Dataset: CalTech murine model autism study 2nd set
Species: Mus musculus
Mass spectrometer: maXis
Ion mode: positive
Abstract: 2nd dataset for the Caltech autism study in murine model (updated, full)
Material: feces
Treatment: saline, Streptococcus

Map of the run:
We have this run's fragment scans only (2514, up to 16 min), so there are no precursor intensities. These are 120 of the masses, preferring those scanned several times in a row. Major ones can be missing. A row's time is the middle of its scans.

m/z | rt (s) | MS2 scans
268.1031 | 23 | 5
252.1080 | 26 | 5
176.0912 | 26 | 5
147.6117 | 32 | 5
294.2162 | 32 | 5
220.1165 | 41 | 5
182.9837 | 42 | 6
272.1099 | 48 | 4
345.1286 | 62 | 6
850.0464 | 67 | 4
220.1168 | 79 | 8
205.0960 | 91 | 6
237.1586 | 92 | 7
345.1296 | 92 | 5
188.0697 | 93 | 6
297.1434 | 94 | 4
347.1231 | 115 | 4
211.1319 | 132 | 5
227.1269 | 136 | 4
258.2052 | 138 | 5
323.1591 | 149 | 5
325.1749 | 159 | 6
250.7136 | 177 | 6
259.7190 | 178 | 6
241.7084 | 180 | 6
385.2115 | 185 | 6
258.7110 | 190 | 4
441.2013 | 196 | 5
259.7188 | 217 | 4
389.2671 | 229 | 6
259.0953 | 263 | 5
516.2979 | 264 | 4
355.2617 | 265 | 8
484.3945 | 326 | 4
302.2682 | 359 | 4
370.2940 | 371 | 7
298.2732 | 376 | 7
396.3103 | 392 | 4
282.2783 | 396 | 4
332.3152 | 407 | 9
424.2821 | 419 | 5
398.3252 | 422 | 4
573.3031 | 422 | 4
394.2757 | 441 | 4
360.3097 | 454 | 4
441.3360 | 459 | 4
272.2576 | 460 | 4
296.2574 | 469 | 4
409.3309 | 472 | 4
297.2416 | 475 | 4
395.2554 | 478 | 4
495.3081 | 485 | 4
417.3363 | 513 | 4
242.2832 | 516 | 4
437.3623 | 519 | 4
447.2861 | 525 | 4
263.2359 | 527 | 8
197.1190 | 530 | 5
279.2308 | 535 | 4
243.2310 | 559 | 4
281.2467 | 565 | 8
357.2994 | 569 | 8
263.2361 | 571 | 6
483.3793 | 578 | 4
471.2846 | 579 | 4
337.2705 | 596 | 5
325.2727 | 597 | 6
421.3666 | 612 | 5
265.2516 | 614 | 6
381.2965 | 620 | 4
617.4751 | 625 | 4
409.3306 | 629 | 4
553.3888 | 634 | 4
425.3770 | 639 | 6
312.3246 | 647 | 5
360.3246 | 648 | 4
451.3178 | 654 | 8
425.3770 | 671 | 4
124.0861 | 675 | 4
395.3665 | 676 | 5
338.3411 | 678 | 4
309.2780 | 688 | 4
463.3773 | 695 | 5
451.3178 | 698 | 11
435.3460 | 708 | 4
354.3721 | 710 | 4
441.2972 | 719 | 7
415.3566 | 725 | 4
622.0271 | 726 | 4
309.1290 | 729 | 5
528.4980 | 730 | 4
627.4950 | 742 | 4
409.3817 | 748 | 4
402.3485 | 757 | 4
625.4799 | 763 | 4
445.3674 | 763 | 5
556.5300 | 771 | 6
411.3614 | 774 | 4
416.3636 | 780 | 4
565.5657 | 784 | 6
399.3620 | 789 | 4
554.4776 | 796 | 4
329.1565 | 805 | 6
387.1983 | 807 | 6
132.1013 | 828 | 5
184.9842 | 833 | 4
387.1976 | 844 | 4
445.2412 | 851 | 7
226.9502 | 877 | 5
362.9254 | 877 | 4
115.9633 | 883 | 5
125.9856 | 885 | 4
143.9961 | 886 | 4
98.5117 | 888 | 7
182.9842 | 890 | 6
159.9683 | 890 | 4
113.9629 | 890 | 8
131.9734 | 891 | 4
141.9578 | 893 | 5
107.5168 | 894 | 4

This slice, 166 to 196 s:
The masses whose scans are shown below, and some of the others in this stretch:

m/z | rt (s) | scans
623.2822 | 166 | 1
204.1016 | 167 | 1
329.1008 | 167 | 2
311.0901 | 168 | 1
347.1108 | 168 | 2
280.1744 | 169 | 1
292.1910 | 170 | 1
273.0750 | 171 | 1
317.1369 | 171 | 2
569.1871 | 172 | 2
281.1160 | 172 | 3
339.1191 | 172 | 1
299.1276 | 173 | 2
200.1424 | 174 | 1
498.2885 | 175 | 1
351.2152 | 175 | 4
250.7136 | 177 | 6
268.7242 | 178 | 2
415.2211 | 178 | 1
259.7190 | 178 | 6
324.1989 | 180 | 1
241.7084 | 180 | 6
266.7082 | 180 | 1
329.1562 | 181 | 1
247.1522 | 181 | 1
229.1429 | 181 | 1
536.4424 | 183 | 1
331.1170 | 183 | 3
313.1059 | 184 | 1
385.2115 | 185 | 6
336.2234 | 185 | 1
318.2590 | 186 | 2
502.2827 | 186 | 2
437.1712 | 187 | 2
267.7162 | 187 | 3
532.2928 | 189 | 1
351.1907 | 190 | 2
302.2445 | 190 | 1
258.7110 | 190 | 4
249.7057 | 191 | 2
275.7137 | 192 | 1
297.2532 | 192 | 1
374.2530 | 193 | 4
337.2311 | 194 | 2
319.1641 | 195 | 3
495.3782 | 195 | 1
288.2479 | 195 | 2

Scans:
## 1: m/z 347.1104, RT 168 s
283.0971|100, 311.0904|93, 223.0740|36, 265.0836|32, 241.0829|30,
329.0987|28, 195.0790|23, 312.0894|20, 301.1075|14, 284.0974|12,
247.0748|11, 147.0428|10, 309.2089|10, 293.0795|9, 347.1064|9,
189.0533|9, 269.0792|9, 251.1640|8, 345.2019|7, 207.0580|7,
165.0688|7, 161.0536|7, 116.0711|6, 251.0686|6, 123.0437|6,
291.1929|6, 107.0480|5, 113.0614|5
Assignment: Ion C18H19O7+, likely [M+H]+ of C18H18O7; structure open.

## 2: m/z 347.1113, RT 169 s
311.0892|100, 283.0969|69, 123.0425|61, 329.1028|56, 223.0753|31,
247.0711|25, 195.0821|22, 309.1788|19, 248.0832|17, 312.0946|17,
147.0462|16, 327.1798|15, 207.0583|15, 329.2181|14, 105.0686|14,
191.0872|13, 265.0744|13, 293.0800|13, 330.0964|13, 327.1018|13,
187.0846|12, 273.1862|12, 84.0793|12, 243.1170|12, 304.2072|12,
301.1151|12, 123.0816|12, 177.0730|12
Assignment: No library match. No confident formula. Losses from the precursor: 2 H2O to 311.0892, 3 H2O to 293.0800.

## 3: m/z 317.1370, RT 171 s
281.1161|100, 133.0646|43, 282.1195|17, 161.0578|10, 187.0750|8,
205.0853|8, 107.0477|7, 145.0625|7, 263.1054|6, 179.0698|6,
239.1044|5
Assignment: Ion C18H21O5+, likely [M+H]+ of C18H20O5; structure open.
Assigned peaks: m/z 281.1161 C18H17O3+ (loss of 2 H2O); m/z 263.1054 C18H15O2+ (loss of 3 H2O); m/z 239.1044 C16H15O2+ (loss of C2H6O3); m/z 205.0853 C12H13O3+; m/z 187.0750 C12H11O2+; m/z 179.0698 C10H11O3+; m/z 133.0646 C9H9O+; m/z 107.0477 C7H7O+

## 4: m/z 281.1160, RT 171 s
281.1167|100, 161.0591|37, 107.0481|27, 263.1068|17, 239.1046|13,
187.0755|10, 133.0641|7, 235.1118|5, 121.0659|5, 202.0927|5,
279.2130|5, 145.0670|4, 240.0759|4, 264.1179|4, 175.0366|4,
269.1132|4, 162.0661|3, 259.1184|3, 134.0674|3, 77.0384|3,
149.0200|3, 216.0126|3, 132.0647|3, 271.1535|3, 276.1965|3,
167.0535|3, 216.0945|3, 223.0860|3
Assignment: Appears at about the same time as scan 3, and the two masses fit one molecule, C18H20O5, as [M+H]+ there and [M+H-2H2O]+ here. That would make the ion C18H17O3+.
Assigned peaks: m/z 281.1167 C18H17O3+ precursor; m/z 240.0759 C15H12O3+•; m/z 239.1046 C16H15O2+ (loss of C2H2O); m/z 161.0591 C10H9O2+; m/z 133.0641 C9H9O+; m/z 107.0481 C7H7O+; m/z 77.0384 C6H5+

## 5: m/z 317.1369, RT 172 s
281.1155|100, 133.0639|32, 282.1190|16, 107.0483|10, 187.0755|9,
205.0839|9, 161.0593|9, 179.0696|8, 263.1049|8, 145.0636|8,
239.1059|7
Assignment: Ion C18H21O5+, likely [M+H]+ of C18H20O5; structure open.
Assigned peaks: m/z 281.1155 C18H17O3+ (loss of 2 H2O); m/z 263.1049 C18H15O2+ (loss of 3 H2O); m/z 239.1059 C16H15O2+ (loss of C2H6O3); m/z 179.0696 C10H11O3+; m/z 161.0593 C10H9O2+; m/z 145.0636 C10H9O+; m/z 133.0639 C9H9O+; m/z 107.0483 C7H7O+

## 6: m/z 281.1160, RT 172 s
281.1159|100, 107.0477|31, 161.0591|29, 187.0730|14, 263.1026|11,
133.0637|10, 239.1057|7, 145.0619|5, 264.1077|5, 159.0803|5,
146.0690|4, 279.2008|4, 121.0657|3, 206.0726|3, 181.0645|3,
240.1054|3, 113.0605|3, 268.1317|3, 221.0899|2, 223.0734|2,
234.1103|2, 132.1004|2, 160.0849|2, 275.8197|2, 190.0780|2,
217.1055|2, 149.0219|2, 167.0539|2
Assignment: Comes out with scan 3, and together they fit one molecule, C18H20O5, as [M+H]+ there and [M+H-2H2O]+ here. That would make the ion C18H17O3+.
Assigned peaks: m/z 281.1159 C18H17O3+ precursor; m/z 239.1057 C16H15O2+ (loss of C2H2O); m/z 223.0734 C15H11O2+ (loss of C3H6O); m/z 181.0645 C13H9O+; m/z 161.0591 C10H9O2+; m/z 159.0803 C11H11O+; m/z 149.0219 C8H5O3+; m/z 133.0637 C9H9O+; m/z 107.0477 C7H7O+

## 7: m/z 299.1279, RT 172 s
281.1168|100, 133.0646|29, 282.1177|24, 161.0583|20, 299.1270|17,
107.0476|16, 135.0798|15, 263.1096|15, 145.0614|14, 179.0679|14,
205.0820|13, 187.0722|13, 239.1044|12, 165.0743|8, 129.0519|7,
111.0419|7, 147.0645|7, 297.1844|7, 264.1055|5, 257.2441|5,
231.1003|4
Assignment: Ion formula C18H19O4+; adduct and structure open. This scan alone may not settle the call.
Assigned peaks: m/z 299.1270 C18H19O4+ precursor; m/z 281.1168 C18H17O3+ (loss of H2O); m/z 239.1044 C16H15O2+ (loss of C2H4O2); m/z 231.1003 C14H15O3+ (loss of C4H4O); m/z 161.0583 C10H9O2+; m/z 147.0645 C6H11O4+; m/z 135.0798 C9H11O+; m/z 133.0646 C9H9O+
Possible structures for C18H18O4 [M+H]+ (probability): 32% Enterolactone, O=C1OCC(Cc2cccc(O)c2)C1Cc1cccc(O)c1; 68% none of these

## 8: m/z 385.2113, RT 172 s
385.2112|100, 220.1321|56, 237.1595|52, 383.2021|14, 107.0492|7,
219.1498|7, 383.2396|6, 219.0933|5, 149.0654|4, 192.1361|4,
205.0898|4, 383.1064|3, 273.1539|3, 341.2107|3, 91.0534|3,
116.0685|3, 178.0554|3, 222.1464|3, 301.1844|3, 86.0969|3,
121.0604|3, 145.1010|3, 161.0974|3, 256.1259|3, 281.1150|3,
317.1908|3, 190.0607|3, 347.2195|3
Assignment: Ion formula C22H29N2O4+; adduct and structure open.
Assigned peaks: m/z 385.2112 C22H29N2O4+ precursor; m/z 281.1150 C18H17O3+; m/z 237.1595 C13H21N2O2+; m/z 220.1321 C13H18NO2+; m/z 145.1010 C11H13+; m/z 121.0604 C3H9N2O3+; m/z 107.0492 C7H7O+; m/z 91.0534 C7H7+; m/z 86.0969 C5H12N+

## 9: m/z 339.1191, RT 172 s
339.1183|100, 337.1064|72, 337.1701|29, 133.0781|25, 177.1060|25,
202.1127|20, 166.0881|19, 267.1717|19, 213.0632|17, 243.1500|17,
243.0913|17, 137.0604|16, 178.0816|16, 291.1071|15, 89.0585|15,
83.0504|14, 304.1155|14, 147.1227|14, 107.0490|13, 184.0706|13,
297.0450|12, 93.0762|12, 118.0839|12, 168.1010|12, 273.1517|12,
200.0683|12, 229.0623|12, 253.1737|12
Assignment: Comes out with scan 3, and the two masses fit one molecule, C18H20O5, as [M+H]+ there and [M+Na]+ here. The ion is then C18H20NaO5+.

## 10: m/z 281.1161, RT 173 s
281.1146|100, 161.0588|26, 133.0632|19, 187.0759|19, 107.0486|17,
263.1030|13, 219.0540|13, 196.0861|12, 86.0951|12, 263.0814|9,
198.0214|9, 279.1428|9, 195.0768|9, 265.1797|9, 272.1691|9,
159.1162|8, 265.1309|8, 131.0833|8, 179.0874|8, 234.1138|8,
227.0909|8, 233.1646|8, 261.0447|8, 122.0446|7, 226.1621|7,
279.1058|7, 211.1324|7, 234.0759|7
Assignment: Elutes with scan 3, and together they fit one molecule, C18H20O5, as [M+H]+ there and [M+H-2H2O]+ here. Without that clue: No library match. No confident formula. By mass alone: 159.1162 C12H15+, 107.0486 C7H7O+.

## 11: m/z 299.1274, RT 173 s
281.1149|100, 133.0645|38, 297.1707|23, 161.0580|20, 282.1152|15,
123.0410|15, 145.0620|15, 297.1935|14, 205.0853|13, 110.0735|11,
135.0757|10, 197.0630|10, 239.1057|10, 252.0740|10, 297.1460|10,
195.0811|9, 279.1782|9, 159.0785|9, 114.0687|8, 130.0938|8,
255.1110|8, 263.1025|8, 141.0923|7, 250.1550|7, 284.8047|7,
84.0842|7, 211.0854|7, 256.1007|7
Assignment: Ion formula C18H19O4+; adduct and structure open.
Assigned peaks: m/z 281.1149 C18H17O3+ (loss of H2O); m/z 239.1057 C16H15O2+ (loss of C2H4O2); m/z 205.0853 C12H13O3+ (loss of C6H6O); m/z 161.0580 C10H9O2+; m/z 133.0645 C9H9O+
Possible structures for C18H18O4 [M+H]+ (probability): 35% Enterolactone, O=C1OCC(Cc2cccc(O)c2)C1Cc1cccc(O)c1; 65% none of these

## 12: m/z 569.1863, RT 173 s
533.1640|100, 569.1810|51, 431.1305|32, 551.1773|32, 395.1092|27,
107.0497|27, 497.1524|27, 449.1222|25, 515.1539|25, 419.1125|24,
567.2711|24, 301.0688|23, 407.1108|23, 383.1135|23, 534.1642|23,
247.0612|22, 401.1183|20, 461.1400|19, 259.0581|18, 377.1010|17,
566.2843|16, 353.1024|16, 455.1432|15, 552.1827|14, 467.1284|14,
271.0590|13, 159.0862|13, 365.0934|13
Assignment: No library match. Candidate ion formulas, none certain: C30H30N2NaO8+, score 0.09. Losses from the precursor: 2 H2O to 533.1640, 3 H2O to 515.1539.

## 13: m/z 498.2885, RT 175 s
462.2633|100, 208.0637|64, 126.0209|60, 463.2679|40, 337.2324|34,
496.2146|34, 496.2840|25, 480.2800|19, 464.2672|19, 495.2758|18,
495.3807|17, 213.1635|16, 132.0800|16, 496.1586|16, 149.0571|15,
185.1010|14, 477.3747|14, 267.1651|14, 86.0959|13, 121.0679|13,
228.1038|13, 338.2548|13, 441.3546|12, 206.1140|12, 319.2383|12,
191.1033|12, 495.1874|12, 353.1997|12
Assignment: Best ion formula, uncertain: C26H44NO6S+.

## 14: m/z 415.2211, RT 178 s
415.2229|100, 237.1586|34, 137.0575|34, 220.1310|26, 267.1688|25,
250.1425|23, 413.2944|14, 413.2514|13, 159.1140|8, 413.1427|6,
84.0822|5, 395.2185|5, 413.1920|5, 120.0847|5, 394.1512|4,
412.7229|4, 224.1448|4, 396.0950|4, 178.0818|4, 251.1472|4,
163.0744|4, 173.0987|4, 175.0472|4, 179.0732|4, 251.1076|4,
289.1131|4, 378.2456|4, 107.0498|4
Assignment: Ion C23H31N2O5+, likely [M+H]+ of C23H30N2O5; structure open.

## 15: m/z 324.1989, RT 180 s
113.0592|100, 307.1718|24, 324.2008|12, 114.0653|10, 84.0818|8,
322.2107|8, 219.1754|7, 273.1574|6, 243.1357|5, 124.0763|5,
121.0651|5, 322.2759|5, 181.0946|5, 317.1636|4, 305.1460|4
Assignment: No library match. Candidate ion formulas, none certain: C18H30NO2S+, score 0.11. Losses from the precursor: NH3 to 307.1718. By mass alone: 113.0592 C6H9O2+.

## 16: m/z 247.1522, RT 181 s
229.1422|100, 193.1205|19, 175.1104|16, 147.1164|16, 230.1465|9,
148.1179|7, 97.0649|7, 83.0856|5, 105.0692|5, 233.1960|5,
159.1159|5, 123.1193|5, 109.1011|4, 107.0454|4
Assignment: Ion C12H23O5+, likely [M+H]+ of C12H22O5; structure open.
Assigned peaks: m/z 229.1422 C12H21O4+ (loss of H2O); m/z 193.1205 C12H17O2+ (loss of 3 H2O); m/z 175.1104 C12H15O+; m/z 147.1164 C11H15+; m/z 109.1011 C8H13+; m/z 105.0692 C8H9+; m/z 97.0649 C6H9O+; m/z 83.0856 C6H11+

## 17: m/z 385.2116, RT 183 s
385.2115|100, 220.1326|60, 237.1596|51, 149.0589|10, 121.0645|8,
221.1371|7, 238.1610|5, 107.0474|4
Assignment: Ion formula C22H29N2O4+; adduct and structure open.
Assigned peaks: m/z 385.2115 C22H29N2O4+ precursor; m/z 237.1596 C13H21N2O2+; m/z 220.1326 C13H18NO2+; m/z 149.0589 C9H9O2+; m/z 121.0645 C8H9O+

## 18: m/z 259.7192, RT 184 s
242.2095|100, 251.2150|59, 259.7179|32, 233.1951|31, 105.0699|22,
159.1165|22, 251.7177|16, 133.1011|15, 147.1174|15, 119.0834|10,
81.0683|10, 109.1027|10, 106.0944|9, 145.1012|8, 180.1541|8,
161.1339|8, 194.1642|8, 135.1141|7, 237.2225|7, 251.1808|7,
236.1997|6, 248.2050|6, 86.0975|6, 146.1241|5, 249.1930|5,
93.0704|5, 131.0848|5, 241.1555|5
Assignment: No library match. No confident formula.

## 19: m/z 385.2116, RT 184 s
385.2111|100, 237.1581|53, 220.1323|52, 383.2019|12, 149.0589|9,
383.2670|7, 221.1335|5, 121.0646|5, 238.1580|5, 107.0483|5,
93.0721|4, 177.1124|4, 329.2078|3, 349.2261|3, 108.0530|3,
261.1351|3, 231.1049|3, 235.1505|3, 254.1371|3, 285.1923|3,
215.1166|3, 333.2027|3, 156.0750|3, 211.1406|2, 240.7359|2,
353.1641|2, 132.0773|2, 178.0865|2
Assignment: Ion formula C22H29N2O4+; adduct and structure open.
Assigned peaks: m/z 385.2111 C22H29N2O4+ precursor; m/z 254.1371 C13H20NO4+; m/z 238.1580 C17H20N+; m/z 237.1581 C13H21N2O2+; m/z 220.1323 C13H18NO2+; m/z 215.1166 C13H15N2O+; m/z 149.0589 C9H9O2+; m/z 121.0646 C8H9O+; m/z 107.0483 C7H7O+

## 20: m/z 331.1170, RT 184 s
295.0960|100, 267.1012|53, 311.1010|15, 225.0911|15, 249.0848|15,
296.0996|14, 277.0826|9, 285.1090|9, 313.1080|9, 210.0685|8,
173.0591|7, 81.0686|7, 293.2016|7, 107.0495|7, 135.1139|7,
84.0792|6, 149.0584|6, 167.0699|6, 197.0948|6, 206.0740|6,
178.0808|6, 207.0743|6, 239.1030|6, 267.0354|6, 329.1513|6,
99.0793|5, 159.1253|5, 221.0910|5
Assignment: Ion formula C18H19O6+; adduct and structure open.
Assigned peaks: m/z 295.0960 C18H15O4+ (loss of 2 H2O); m/z 267.1012 C17H15O3+ (loss of CH2O2 + H2O); m/z 197.0948 C14H13O+; m/z 173.0591 C11H9O2+; m/z 167.0699 C9H11O3+; m/z 149.0584 C9H9O2+; m/z 107.0495 C7H7O+; m/z 99.0793 C6H11O+; m/z 81.0686 C6H9+

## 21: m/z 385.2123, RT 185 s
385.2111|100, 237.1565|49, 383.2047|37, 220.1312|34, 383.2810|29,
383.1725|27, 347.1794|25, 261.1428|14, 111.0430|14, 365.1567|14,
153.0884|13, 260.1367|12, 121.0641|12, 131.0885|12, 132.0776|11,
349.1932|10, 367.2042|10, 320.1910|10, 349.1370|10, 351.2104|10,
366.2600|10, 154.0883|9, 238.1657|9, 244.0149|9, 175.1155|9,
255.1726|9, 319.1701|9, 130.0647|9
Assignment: Best ion formula, uncertain: C22H29N2O4+. This scan alone may not settle the call.

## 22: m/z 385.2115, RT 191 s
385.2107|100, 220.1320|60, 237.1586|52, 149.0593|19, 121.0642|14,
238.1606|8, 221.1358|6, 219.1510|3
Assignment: Ion formula C22H29N2O4+; adduct and structure open.
Assigned peaks: m/z 385.2107 C22H29N2O4+ precursor; m/z 237.1586 C13H21N2O2+; m/z 220.1320 C13H18NO2+; m/z 149.0593 C9H9O2+; m/z 121.0642 C8H9O+

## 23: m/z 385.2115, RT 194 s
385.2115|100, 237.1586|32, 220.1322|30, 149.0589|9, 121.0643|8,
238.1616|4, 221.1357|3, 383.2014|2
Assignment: Ion formula C22H29N2O4+; adduct and structure open.
Assigned peaks: m/z 385.2115 C22H29N2O4+ precursor; m/z 237.1586 C13H21N2O2+; m/z 220.1322 C13H18NO2+; m/z 149.0589 C9H9O2+; m/z 121.0643 C8H9O+

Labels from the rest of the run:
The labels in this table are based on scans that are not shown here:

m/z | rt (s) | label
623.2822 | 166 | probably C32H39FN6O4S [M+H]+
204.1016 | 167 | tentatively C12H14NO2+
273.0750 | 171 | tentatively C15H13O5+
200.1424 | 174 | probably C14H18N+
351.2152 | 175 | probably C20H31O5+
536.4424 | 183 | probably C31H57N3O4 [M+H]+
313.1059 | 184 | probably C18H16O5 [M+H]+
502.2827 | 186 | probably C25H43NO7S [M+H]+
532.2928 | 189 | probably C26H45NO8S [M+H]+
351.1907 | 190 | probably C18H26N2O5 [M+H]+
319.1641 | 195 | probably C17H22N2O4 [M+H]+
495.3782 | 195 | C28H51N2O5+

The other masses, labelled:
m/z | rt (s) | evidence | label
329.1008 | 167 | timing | probably [M+H-H2O]+ of the molecule that gives 347.1108 (C18H18O7)
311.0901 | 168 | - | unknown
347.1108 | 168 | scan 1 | probably C18H18O7 [M+H]+
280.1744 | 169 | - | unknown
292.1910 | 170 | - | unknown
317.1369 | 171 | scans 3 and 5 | probably C18H20O5 [M+H]+
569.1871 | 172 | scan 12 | unknown
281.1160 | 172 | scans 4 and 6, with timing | probably [M+H-2H2O]+ of the molecule that gives 317.1369 (C18H20O5)
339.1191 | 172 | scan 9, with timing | probably [M+Na]+ of the molecule that gives 317.1369 (C18H20O5)
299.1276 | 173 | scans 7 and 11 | probably C18H19O4+
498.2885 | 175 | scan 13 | tentatively C26H44NO6S+
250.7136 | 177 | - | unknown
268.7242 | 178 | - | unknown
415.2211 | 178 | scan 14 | probably C23H30N2O5 [M+H]+
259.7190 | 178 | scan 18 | unknown
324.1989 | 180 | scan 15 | unknown
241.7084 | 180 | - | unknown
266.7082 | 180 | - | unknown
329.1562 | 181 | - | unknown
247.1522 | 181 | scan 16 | probably C12H22O5 [M+H]+
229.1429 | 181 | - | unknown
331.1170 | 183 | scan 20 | C18H19O6+
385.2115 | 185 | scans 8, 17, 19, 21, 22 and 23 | C22H29N2O4+
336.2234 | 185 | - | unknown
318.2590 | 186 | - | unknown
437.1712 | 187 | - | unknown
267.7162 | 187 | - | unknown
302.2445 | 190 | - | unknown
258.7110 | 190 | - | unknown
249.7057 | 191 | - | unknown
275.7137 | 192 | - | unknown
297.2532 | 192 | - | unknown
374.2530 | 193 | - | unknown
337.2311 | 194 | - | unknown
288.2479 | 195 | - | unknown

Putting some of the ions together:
- At 168 s, 2 masses probably come from one molecule, C18H18O7: 347.1108 [M+H]+ and 329.1008 [M+H-H2O]+.
- At 171 s, 3 masses probably come from one molecule, C18H20O5: 317.1369 [M+H]+, 339.1191 [M+Na]+ and 281.1160 [M+H-2H2O]+.